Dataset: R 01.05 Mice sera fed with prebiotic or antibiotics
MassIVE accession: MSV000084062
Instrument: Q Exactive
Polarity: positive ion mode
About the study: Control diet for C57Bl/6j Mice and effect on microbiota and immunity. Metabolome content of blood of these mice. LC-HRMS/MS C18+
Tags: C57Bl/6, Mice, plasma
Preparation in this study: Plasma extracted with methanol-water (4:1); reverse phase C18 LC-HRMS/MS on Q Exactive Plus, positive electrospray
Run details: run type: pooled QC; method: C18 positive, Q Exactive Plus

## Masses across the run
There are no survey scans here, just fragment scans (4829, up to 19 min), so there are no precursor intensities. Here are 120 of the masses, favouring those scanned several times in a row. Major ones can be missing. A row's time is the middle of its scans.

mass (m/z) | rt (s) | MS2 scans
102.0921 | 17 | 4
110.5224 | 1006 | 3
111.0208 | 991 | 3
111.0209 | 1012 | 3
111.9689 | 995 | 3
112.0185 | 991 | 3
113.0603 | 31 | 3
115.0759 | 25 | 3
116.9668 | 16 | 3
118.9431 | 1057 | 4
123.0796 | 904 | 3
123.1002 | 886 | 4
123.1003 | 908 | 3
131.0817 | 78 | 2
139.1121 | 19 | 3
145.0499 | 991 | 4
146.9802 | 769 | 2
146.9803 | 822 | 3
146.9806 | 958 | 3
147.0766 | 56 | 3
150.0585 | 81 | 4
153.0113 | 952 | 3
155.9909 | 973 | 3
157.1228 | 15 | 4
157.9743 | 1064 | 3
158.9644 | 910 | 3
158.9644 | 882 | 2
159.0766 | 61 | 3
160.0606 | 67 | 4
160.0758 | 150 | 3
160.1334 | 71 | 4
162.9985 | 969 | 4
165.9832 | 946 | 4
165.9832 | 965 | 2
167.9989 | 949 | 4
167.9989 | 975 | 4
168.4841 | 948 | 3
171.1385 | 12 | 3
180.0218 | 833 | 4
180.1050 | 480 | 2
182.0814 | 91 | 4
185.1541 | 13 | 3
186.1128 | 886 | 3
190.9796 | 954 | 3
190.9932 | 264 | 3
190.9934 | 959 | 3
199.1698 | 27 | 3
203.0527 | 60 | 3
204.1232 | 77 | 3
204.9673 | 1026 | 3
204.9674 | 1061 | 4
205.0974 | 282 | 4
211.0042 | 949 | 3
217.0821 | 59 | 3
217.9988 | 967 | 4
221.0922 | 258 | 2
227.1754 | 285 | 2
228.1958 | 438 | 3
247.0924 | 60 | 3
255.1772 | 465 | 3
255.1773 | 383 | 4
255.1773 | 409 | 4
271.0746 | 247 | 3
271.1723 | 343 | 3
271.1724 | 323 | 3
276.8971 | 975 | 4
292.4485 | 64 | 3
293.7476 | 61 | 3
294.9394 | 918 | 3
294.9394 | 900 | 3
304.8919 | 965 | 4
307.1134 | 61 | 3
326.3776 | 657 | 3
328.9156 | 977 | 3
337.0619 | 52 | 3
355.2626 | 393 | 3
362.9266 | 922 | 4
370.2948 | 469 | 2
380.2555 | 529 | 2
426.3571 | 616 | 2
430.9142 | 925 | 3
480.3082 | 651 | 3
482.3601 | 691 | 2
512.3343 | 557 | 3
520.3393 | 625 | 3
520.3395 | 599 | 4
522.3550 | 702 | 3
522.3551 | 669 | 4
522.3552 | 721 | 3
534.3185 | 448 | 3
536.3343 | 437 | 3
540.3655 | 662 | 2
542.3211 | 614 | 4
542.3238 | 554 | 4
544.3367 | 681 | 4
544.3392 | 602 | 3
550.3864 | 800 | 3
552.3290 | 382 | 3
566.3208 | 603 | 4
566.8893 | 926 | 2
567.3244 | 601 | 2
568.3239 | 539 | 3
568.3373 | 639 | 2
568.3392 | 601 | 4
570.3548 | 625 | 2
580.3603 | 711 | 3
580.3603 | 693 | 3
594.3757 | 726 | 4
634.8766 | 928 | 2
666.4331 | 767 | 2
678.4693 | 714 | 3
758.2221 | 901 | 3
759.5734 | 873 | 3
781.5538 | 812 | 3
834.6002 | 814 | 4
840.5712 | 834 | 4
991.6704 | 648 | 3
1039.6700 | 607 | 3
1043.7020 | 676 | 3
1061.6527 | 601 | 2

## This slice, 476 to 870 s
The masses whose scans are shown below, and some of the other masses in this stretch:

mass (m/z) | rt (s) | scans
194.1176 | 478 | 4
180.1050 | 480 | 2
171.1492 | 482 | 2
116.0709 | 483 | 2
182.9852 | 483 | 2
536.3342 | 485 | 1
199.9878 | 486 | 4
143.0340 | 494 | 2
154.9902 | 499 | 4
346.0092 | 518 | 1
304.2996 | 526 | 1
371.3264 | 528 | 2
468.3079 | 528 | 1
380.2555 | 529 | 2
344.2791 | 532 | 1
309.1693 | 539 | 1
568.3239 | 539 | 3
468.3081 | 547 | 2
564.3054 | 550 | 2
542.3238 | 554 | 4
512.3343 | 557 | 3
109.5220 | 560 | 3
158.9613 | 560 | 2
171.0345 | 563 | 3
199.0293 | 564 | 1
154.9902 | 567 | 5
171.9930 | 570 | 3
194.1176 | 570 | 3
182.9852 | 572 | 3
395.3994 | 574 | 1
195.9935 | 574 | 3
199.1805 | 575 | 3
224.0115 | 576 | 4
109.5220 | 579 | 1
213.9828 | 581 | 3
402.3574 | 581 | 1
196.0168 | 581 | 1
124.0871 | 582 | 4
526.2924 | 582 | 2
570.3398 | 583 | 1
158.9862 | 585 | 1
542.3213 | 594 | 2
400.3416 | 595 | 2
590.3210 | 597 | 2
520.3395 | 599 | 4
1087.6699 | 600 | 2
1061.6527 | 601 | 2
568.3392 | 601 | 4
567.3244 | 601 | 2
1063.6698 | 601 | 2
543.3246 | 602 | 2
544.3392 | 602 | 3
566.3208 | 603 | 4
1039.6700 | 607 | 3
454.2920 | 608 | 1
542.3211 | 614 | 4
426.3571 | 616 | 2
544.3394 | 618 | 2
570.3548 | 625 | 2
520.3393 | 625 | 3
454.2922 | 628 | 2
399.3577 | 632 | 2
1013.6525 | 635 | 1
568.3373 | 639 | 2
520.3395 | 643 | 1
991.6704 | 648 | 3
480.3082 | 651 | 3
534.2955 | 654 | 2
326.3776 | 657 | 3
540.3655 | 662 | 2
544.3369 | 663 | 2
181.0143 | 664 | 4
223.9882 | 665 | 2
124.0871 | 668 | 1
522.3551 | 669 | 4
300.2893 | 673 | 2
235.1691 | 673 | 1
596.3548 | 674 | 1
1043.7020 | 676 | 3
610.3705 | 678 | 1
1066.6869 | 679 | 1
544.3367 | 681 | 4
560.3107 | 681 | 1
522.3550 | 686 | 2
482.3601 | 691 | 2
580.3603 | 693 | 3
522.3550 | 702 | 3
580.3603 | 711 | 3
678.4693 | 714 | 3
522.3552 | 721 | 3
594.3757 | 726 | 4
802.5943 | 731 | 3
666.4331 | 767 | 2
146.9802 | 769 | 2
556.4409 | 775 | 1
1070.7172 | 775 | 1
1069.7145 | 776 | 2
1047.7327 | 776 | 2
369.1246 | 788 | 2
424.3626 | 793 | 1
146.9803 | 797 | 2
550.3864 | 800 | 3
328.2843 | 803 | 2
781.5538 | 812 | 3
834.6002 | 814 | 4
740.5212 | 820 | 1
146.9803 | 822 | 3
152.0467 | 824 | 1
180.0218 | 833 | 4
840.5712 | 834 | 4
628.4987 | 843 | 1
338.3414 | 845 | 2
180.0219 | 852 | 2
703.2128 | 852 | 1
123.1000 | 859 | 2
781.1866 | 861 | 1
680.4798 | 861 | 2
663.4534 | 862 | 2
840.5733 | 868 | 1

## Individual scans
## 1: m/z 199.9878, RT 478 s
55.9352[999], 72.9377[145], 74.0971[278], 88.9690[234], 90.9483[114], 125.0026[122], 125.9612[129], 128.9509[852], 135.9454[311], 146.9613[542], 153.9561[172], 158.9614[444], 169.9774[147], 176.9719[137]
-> Reads as inorganic or metal-containing ion.

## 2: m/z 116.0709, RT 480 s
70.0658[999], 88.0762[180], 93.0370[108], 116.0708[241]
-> [M+H]+ of C5H9NO2; best candidate, uncertain: Proline, O=C(O)C1CCCN1.
Ranked candidates for C5H9NO2 [M+H]+: Proline, O=C(O)C1CCCN1, p=64%; something else, p=36%
Peaks: m/z 116.0708 precursor; m/z 88.0762 C4H10NO+ loss of CO; m/z 70.0658 C4H8N+ loss of CH2O2

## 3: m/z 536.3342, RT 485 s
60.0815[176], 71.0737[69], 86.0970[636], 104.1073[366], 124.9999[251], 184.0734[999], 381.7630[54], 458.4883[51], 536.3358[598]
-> A weak lead: LPC 18:2;O, C26H50NO8P, [M+H]+.
Peaks: m/z 536.3358 precursor; m/z 184.0734 C5H15NO4P+; m/z 124.9999 C2H6O4P+; m/z 104.1073 C5H14NO+; m/z 86.0970 C5H12N+; m/z 60.0815 C3H10N+

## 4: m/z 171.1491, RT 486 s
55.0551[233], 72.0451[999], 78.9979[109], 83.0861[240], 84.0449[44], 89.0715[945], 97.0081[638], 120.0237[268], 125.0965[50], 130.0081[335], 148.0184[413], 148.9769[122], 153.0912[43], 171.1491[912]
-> C9H19N2O+; most likely C9H18N2O as [M+H]+. No structure assigned.
Ranked candidates for C9H18N2O [M+H]+: 3-Cyclohexyl-1,1-dimethylurea, CN(C)C(=O)NC1CCCCC1, p=43%; something else, p=57%
Peaks: m/z 171.1491 precursor; m/z 125.0965 C8H13O+ loss of CH6N2; m/z 89.0715 C3H9N2O+ loss of C6H10; m/z 84.0449 C4H6NO+ loss of C5H13N; m/z 83.0861 C6H11+ loss of C3H8N2O; m/z 72.0451 C3H6NO+ loss of C6H13N; m/z 55.0551 C4H7+

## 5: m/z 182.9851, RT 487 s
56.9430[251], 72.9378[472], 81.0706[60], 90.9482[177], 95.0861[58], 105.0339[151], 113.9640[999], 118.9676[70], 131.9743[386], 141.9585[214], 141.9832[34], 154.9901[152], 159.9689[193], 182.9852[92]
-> Reads as inorganic or metal-containing ion.

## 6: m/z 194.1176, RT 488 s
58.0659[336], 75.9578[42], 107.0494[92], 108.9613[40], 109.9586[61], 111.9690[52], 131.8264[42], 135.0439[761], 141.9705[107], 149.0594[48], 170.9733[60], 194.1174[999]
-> The ion is C11H16NO2+. A better scan would help confirm this.
Ranked candidates: 4-[2-(methylamino)propyl]benzoic acid, CNC(C)Cc1ccc(C(=O)O)cc1 as [M+H]+, p=5%; 3,4-Methylenedioxy-N-methylamphetamine (MDMA), CNC(C)Cc1ccc2c(c1)OCO2 as [M+H]+, p=5%; (4-carboxyphenyl)methyl-trimethylazanium, C[N+](C)(C)Cc1ccc(C(=O)O)cc1 as [M]+, p=5%; something else, p=85%
Peaks: m/z 194.1174 precursor; m/z 149.0594 C9H9O2+ loss of C2H7N; m/z 135.0439 C8H7O2+ loss of C3H9N; m/z 107.0494 C7H7O+ loss of C4H9NO; m/z 58.0659 C3H8N+

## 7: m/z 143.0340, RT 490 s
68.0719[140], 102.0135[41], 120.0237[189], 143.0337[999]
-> Tentative composition C6H7O4+.

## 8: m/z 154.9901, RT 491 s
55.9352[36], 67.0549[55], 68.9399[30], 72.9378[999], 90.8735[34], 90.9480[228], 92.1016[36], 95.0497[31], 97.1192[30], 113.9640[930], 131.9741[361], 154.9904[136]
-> Reads as inorganic or metal-containing ion.

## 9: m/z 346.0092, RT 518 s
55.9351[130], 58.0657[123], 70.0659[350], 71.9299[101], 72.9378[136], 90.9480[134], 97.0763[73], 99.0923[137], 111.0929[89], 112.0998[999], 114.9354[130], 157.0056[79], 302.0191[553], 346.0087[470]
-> Probably not a sample metabolite as such: iron adduct ion, FeC10H14N2O8+.

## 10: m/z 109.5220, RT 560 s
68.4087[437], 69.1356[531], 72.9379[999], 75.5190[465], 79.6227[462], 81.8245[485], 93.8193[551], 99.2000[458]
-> Reads as inorganic or metal-containing ion. A better scan would help confirm this.

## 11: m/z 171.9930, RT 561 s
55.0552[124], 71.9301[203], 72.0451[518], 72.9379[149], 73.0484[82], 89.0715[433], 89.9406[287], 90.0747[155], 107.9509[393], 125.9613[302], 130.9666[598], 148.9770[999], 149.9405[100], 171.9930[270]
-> Reads as inorganic or metal-containing ion.

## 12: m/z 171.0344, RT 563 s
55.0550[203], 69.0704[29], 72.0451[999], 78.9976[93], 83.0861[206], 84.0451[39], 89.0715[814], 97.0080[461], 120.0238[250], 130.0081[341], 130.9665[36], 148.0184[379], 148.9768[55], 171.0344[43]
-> Unassigned.

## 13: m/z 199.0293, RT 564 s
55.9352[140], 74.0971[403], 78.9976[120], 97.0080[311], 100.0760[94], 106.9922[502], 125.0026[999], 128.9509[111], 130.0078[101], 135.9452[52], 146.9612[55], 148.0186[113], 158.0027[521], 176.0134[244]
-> No confident match or formula.

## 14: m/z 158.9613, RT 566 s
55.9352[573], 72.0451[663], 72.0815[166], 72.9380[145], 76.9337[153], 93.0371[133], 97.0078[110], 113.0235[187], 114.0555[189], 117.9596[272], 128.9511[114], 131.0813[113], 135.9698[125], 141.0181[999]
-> Neutral losses: CH2O to 128.9511.

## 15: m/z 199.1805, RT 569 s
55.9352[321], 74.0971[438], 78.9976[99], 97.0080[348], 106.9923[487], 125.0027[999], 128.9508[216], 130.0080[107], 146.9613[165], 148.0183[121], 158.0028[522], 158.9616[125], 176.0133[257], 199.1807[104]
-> Tentative composition C11H23N2O+. A better scan would help confirm this. Much of the strong signal is not assigned to this ion.

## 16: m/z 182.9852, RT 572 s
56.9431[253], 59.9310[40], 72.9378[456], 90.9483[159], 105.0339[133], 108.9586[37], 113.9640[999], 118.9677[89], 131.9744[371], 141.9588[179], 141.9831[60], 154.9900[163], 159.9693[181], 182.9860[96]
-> Reads as inorganic or metal-containing ion.

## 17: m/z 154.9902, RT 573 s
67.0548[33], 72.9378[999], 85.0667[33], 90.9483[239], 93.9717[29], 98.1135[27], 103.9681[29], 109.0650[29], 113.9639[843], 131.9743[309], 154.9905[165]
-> Reads as inorganic or metal-containing ion.

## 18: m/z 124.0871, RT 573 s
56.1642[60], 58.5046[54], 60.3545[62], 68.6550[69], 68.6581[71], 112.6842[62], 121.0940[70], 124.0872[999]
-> Tentative composition C6H10N3+. A better scan would help confirm this.

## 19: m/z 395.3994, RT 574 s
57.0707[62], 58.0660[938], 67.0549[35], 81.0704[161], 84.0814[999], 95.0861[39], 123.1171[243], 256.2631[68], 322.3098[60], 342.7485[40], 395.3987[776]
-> Likely N-(2,2,6,6-tetramethylpiperidin-4-yl)hexadecanamide, CCCCCCCCCCCCCCCC(=O)NC1CC(C)(C)NC(C)(C)C1 or a close isomer (C25H50N2O, [M+H]+).
Peaks: m/z 395.3987 precursor; m/z 123.1171 C9H15+; m/z 84.0814 C5H10N+; m/z 81.0704 C6H9+; m/z 58.0660 C3H8N+; m/z 57.0707 C4H9+

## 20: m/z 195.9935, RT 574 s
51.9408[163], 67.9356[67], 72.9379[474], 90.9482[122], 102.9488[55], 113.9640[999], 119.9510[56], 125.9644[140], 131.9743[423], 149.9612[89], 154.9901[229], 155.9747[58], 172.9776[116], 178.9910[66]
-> Reads as inorganic or metal-containing ion.

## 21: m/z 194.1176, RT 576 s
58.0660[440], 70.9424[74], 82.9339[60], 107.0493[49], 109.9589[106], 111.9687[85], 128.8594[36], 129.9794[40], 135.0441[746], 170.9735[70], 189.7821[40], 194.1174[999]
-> Tentative composition C11H16NO2+. This spectrum alone may not be enough to confirm it.
Ranked candidates for C11H16NO2 [M]+: (4-carboxyphenyl)methyl-trimethylazanium, C[N+](C)(C)Cc1ccc(C(=O)O)cc1, p=41%; (3-carboxyphenyl)methyl-trimethylazanium, C[N+](C)(C)Cc1cccc(C(=O)O)c1, p=4%; something else, p=55%
Peaks: m/z 194.1174 precursor; m/z 135.0441 C8H7O2+ loss of C3H9N; m/z 107.0493 C7H7O+ loss of C4H9NO; m/z 58.0660 C3H8N+

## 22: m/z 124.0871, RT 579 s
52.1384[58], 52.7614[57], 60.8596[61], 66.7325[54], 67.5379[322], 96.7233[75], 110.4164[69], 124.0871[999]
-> Tentative composition C6H10N3+. A better scan would help confirm this.

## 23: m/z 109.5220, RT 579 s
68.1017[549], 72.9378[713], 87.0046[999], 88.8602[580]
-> Reads as inorganic or metal-containing ion. A better scan would help confirm this.

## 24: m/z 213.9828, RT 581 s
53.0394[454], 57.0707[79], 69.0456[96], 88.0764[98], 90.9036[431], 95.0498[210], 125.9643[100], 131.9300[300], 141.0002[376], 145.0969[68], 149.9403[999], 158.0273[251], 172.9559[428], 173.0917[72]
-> Unassigned.

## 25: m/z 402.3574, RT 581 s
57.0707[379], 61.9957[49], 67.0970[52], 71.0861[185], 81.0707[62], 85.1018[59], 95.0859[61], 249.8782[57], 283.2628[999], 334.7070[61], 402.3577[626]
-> The ion is C23H48NO4+.

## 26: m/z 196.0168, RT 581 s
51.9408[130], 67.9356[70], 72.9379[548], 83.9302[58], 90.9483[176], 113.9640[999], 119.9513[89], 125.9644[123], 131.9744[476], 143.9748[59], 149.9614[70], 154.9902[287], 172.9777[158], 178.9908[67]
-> Reads as inorganic or metal-containing ion.

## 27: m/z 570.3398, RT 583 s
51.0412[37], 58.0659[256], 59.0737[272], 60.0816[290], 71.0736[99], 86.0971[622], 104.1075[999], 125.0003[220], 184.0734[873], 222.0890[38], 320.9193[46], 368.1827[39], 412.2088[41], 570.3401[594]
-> Tentative formulas, best first: C31H49NNaO7+, score 0.40.

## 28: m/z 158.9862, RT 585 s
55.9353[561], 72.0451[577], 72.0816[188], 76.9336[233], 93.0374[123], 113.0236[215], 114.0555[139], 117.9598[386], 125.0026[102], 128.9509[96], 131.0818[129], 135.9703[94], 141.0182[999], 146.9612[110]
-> Unknown.

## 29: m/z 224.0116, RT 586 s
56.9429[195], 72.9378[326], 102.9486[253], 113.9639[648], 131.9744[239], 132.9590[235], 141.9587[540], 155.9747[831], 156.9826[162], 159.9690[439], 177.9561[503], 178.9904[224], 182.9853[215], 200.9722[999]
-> Reads as inorganic or metal-containing ion.

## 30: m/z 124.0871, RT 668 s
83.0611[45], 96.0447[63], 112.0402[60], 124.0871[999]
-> Tentative composition C6H10N3+. A better scan would help confirm this.

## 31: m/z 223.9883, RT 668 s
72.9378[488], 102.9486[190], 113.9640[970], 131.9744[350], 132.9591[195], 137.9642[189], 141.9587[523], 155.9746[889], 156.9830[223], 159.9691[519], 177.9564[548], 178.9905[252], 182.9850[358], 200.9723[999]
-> Reads as inorganic or metal-containing ion.

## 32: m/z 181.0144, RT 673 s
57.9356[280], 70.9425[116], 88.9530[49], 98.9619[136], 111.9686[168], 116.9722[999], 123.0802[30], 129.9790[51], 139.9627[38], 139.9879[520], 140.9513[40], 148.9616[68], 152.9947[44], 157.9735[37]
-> Reads as inorganic or metal-containing ion.

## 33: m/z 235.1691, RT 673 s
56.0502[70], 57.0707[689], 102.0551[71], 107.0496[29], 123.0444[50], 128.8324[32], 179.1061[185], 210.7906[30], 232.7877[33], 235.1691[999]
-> C15H23O2+; most likely C15H22O2 as [M+H]+. No structure assigned. A better scan would help confirm this.
Peaks: m/z 235.1691 precursor; m/z 123.0444 C7H7O2+; m/z 107.0496 C7H7O+; m/z 57.0707 C4H9+

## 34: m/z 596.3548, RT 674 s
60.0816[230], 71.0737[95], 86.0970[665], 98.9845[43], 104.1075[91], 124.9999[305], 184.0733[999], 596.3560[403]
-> Likely the lipid PC 20:1;O2 (C28H54NO10P, [M+H]+).
Peaks: m/z 596.3560 precursor; m/z 184.0733 C5H15NO4P+; m/z 124.9999 C2H6O4P+; m/z 104.1075 C5H14NO+; m/z 98.9845 H4O4P+; m/z 86.0970 C5H12N+; m/z 60.0816 C3H10N+

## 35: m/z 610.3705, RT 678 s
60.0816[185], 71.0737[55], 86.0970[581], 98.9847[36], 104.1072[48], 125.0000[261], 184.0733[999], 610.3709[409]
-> A weak lead: PC 21:1;O2, C29H56NO10P, [M+H]+.
Peaks: m/z 610.3709 precursor; m/z 184.0733 C5H15NO4P+; m/z 125.0000 C2H6O4P+; m/z 104.1072 C5H14NO+; m/z 86.0970 C5H12N+; m/z 60.0816 C3H10N+

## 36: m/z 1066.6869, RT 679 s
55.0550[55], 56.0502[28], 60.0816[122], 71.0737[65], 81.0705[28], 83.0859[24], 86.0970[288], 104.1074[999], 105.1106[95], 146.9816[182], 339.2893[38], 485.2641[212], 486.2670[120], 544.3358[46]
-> The ion is C52H104N2NaO14P2+. What was isolated is the M+1 isotope of that ion.

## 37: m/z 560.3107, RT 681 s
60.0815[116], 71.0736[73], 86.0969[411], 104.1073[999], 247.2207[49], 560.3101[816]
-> Likely the lipid LPC 18:1 (C26H52NO7P, [M+K]+). Another ion of the same compound would help confirm this.
Peaks: m/z 560.3101 precursor; m/z 104.1073 C5H14NO+; m/z 86.0969 C5H12N+; m/z 60.0815 C3H10N+

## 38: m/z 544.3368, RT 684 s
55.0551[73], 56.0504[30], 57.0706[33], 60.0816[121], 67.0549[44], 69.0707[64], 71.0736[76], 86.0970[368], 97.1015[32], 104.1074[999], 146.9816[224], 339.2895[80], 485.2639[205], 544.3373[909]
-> Elutes with scan 37, and the two masses fit one molecule, C26H52NO7P, as [M+K]+ there and [M+Na]+ here. Lipid LPC 18:1 (C26H52NO7P, [M+Na]+), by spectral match.
Peaks: m/z 544.3373 precursor; m/z 485.2639 C23H43NaO7P+ loss of C3H9N; m/z 146.9816 C2H5NaO4P+; m/z 104.1074 C5H14NO+; m/z 97.1015 C7H13+; m/z 86.0970 C5H12N+

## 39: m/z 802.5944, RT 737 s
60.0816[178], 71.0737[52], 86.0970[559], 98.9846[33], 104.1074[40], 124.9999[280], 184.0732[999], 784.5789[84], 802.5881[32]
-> Likely the lipid PC 36:2;O (C44H84NO9P, [M+H]+).
Peaks: m/z 184.0732 C5H15NO4P+; m/z 124.9999 C2H6O4P+; m/z 86.0970 C5H12N+; m/z 60.0816 C3H10N+

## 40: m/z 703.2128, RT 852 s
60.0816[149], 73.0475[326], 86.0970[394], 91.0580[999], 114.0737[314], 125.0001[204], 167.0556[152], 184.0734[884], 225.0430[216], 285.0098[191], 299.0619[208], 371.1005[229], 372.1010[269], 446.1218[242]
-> Not annotated.

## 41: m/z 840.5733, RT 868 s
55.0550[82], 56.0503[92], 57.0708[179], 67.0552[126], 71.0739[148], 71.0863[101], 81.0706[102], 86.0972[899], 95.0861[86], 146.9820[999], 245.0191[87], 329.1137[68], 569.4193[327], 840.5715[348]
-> Tentative composition C46H83NO10P+. This spectrum alone may not be enough to confirm it.
Peaks: m/z 840.5715 precursor; m/z 569.4193 C29H62O8P+; m/z 95.0861 C7H11+; m/z 86.0972 C5H12N+; m/z 81.0706 C6H9+; m/z 71.0863 C5H11+; m/z 67.0552 C5H7+; m/z 57.0708 C4H9+; m/z 56.0503 C3H6N+; m/z 55.0550 C4H7+

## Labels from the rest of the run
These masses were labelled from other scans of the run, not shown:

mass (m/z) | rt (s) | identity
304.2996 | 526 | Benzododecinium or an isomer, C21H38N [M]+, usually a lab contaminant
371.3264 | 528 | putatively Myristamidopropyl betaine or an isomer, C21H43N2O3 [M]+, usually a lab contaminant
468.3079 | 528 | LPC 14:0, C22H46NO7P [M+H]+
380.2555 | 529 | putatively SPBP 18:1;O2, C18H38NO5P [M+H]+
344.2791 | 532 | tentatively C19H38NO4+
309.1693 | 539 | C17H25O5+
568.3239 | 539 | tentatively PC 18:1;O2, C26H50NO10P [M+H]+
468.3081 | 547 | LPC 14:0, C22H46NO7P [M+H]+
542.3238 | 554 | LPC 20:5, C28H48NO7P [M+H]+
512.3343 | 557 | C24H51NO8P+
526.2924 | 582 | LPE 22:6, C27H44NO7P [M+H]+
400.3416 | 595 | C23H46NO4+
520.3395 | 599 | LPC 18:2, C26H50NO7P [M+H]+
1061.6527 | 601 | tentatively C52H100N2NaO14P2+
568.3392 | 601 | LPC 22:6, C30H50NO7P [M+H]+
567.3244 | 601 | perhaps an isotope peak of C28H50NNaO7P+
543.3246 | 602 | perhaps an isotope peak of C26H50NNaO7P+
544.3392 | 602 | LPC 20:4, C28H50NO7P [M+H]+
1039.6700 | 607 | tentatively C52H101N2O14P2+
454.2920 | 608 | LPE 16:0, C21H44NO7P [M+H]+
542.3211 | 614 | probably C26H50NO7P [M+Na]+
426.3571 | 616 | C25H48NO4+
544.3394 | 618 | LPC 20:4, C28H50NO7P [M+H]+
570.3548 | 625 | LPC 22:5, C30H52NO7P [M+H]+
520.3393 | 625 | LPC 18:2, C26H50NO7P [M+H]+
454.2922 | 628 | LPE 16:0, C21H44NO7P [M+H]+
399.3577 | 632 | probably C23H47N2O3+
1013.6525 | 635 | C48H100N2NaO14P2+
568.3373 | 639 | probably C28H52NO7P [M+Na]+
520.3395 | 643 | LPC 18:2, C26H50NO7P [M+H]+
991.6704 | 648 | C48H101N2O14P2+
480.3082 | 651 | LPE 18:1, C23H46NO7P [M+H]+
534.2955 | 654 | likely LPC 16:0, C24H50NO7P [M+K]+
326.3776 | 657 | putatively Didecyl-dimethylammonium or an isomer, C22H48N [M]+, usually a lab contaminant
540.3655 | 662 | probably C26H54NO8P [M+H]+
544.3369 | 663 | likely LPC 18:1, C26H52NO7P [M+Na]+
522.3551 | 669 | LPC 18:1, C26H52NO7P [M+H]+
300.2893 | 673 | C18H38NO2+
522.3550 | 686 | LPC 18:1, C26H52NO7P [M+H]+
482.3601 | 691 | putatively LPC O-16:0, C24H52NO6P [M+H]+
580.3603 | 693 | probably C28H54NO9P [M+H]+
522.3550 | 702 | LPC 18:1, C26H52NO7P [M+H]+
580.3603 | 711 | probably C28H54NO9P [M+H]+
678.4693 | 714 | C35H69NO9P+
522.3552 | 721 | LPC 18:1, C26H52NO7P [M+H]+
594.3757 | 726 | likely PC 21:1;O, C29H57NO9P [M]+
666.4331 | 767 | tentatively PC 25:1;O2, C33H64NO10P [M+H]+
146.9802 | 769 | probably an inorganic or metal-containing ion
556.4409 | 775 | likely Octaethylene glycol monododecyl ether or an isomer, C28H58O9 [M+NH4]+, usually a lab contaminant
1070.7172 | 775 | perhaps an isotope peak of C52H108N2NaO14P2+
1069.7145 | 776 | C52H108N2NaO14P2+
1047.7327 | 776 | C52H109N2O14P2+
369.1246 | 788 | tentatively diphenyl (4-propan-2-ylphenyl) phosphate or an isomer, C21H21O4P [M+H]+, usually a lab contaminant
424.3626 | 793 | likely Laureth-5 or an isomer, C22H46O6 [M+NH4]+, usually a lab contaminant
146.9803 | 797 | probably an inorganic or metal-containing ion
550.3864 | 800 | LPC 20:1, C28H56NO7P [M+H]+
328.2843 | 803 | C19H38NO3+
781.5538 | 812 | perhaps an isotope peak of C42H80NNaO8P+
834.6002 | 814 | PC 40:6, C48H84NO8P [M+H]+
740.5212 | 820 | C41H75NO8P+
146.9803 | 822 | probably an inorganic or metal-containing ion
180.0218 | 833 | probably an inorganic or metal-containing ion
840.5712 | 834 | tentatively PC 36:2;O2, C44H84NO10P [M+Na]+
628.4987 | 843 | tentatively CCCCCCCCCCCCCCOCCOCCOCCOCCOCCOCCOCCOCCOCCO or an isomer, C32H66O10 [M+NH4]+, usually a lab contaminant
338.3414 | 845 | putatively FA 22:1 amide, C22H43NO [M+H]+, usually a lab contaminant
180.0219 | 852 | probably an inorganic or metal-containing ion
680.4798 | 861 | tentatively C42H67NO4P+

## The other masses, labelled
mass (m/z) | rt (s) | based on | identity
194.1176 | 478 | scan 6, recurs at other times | probably C11H16NO2+ (perhaps background, or a peak's tail)
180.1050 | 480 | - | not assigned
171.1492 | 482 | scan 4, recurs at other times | probably C9H18N2O [M+H]+ (perhaps background, or a peak's tail)
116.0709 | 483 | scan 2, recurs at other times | tentatively Proline, C5H9NO2 [M+H]+ (perhaps background, or a peak's tail)
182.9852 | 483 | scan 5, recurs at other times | probably an inorganic or metal-containing ion (perhaps background, or a peak's tail)
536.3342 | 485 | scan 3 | tentatively LPC 18:2;O, C26H50NO8P [M+H]+
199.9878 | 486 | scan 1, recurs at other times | probably an inorganic or metal-containing ion (perhaps background, or a peak's tail)
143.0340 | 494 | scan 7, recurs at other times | tentatively C6H7O4+ (perhaps background, or a peak's tail)
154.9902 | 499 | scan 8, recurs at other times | probably an inorganic or metal-containing ion (perhaps background, or a peak's tail)
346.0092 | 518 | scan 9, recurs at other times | probably an iron adduct ion (perhaps background, or a peak's tail)
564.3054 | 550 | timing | probably [M+Na]+ of the molecule that gives 542.3238 (LPC 20:5)
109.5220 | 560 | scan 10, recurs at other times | probably an inorganic or metal-containing ion (perhaps background, or a peak's tail)
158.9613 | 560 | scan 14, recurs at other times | not assigned (perhaps background, or a peak's tail)
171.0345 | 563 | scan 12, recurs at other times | not assigned (perhaps background, or a peak's tail)
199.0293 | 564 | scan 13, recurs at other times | not assigned (perhaps background, or a peak's tail)
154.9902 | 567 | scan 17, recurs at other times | probably an inorganic or metal-containing ion (perhaps background, or a peak's tail)
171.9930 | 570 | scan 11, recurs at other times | probably an inorganic or metal-containing ion (perhaps background, or a peak's tail)
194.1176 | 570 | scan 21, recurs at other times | tentatively C11H16NO2+ (perhaps background, or a peak's tail)
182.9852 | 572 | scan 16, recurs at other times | probably an inorganic or metal-containing ion (perhaps background, or a peak's tail)
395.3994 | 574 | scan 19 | likely N-(2,2,6,6-tetramethylpiperidin-4-yl)hexadecanamide or an isomer, C25H50N2O [M+H]+, usually a lab contaminant
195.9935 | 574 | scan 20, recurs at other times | probably an inorganic or metal-containing ion (perhaps background, or a peak's tail)
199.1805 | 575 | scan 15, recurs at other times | tentatively C11H23N2O+ (the spectrum may be mixed) (perhaps background, or a peak's tail)
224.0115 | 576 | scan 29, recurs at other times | probably an inorganic or metal-containing ion (perhaps background, or a peak's tail)
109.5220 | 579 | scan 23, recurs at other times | probably an inorganic or metal-containing ion (perhaps background, or a peak's tail)
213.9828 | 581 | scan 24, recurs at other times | not assigned (perhaps background, or a peak's tail)
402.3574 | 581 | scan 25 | probably C23H48NO4+
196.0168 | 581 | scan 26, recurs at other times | probably an inorganic or metal-containing ion (perhaps background, or a peak's tail)
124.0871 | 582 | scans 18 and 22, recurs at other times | tentatively C6H10N3+ (perhaps background, or a peak's tail)
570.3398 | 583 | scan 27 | not assigned
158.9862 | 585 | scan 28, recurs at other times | not assigned (perhaps background, or a peak's tail)
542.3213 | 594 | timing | probably [M+Na]+ of the molecule that gives 520.3395 (LPC 18:2)
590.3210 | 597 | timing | probably [M+Na]+ of the molecule that gives 568.3392 (LPC 22:6)
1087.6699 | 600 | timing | probably [2M+H]+ of the molecule that gives 544.3392 (LPC 20:4)
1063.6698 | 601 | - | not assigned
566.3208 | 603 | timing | probably [M+Na]+ of the molecule that gives 544.3392 (LPC 20:4)
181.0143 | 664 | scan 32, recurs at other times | probably an inorganic or metal-containing ion (perhaps background, or a peak's tail)
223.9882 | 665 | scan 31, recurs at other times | probably an inorganic or metal-containing ion (perhaps background, or a peak's tail)
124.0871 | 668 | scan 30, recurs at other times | tentatively C6H10N3+ (perhaps background, or a peak's tail)
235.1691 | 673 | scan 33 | probably C15H22O2 [M+H]+
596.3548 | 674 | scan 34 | likely PC 20:1;O2, C28H54NO10P [M+H]+
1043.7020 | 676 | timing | probably [2M+H]+ of the molecule that gives 544.3367 (putatively LPC 18:1)
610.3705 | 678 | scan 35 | tentatively PC 21:1;O2, C29H56NO10P [M+H]+
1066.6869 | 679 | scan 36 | perhaps an isotope peak of C52H104N2NaO14P2+
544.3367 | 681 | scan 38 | putatively LPC 18:1, C26H52NO7P [M+Na]+
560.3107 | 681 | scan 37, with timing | probably [M+K]+ of the molecule that gives 544.3367 (putatively LPC 18:1)
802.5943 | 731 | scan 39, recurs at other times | likely PC 36:2;O, C44H84NO9P [M+H]+ (perhaps background, or a peak's tail)
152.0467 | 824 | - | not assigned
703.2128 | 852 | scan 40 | not assigned
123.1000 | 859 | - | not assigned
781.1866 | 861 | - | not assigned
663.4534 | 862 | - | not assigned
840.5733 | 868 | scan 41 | tentatively C46H83NO10P+

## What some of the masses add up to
- At 554 s, 2 masses probably come from one molecule, LPC 20:5 (C28H48NO7P): 542.3238 [M+H]+ and 564.3054 [M+Na]+.
- At 599 s, 2 masses probably come from one molecule, LPC 18:2 (C26H50NO7P): 520.3395 [M+H]+ and 542.3213 [M+Na]+.
- At 601 s, 2 masses probably come from one molecule, LPC 22:6 (C30H50NO7P): 568.3392 [M+H]+ and 590.3210 [M+Na]+.
- At 602 s, 3 masses probably come from one molecule, LPC 20:4 (C28H50NO7P): 544.3392 [M+H]+, 566.3208 [M+Na]+ and 1087.6699 [2M+H]+.
- At 681 s, 3 masses probably come from one molecule, putatively LPC 18:1 (C26H52NO7P): 544.3367 [M+Na]+, 560.3107 [M+K]+ and 1043.7020 [2M+H]+.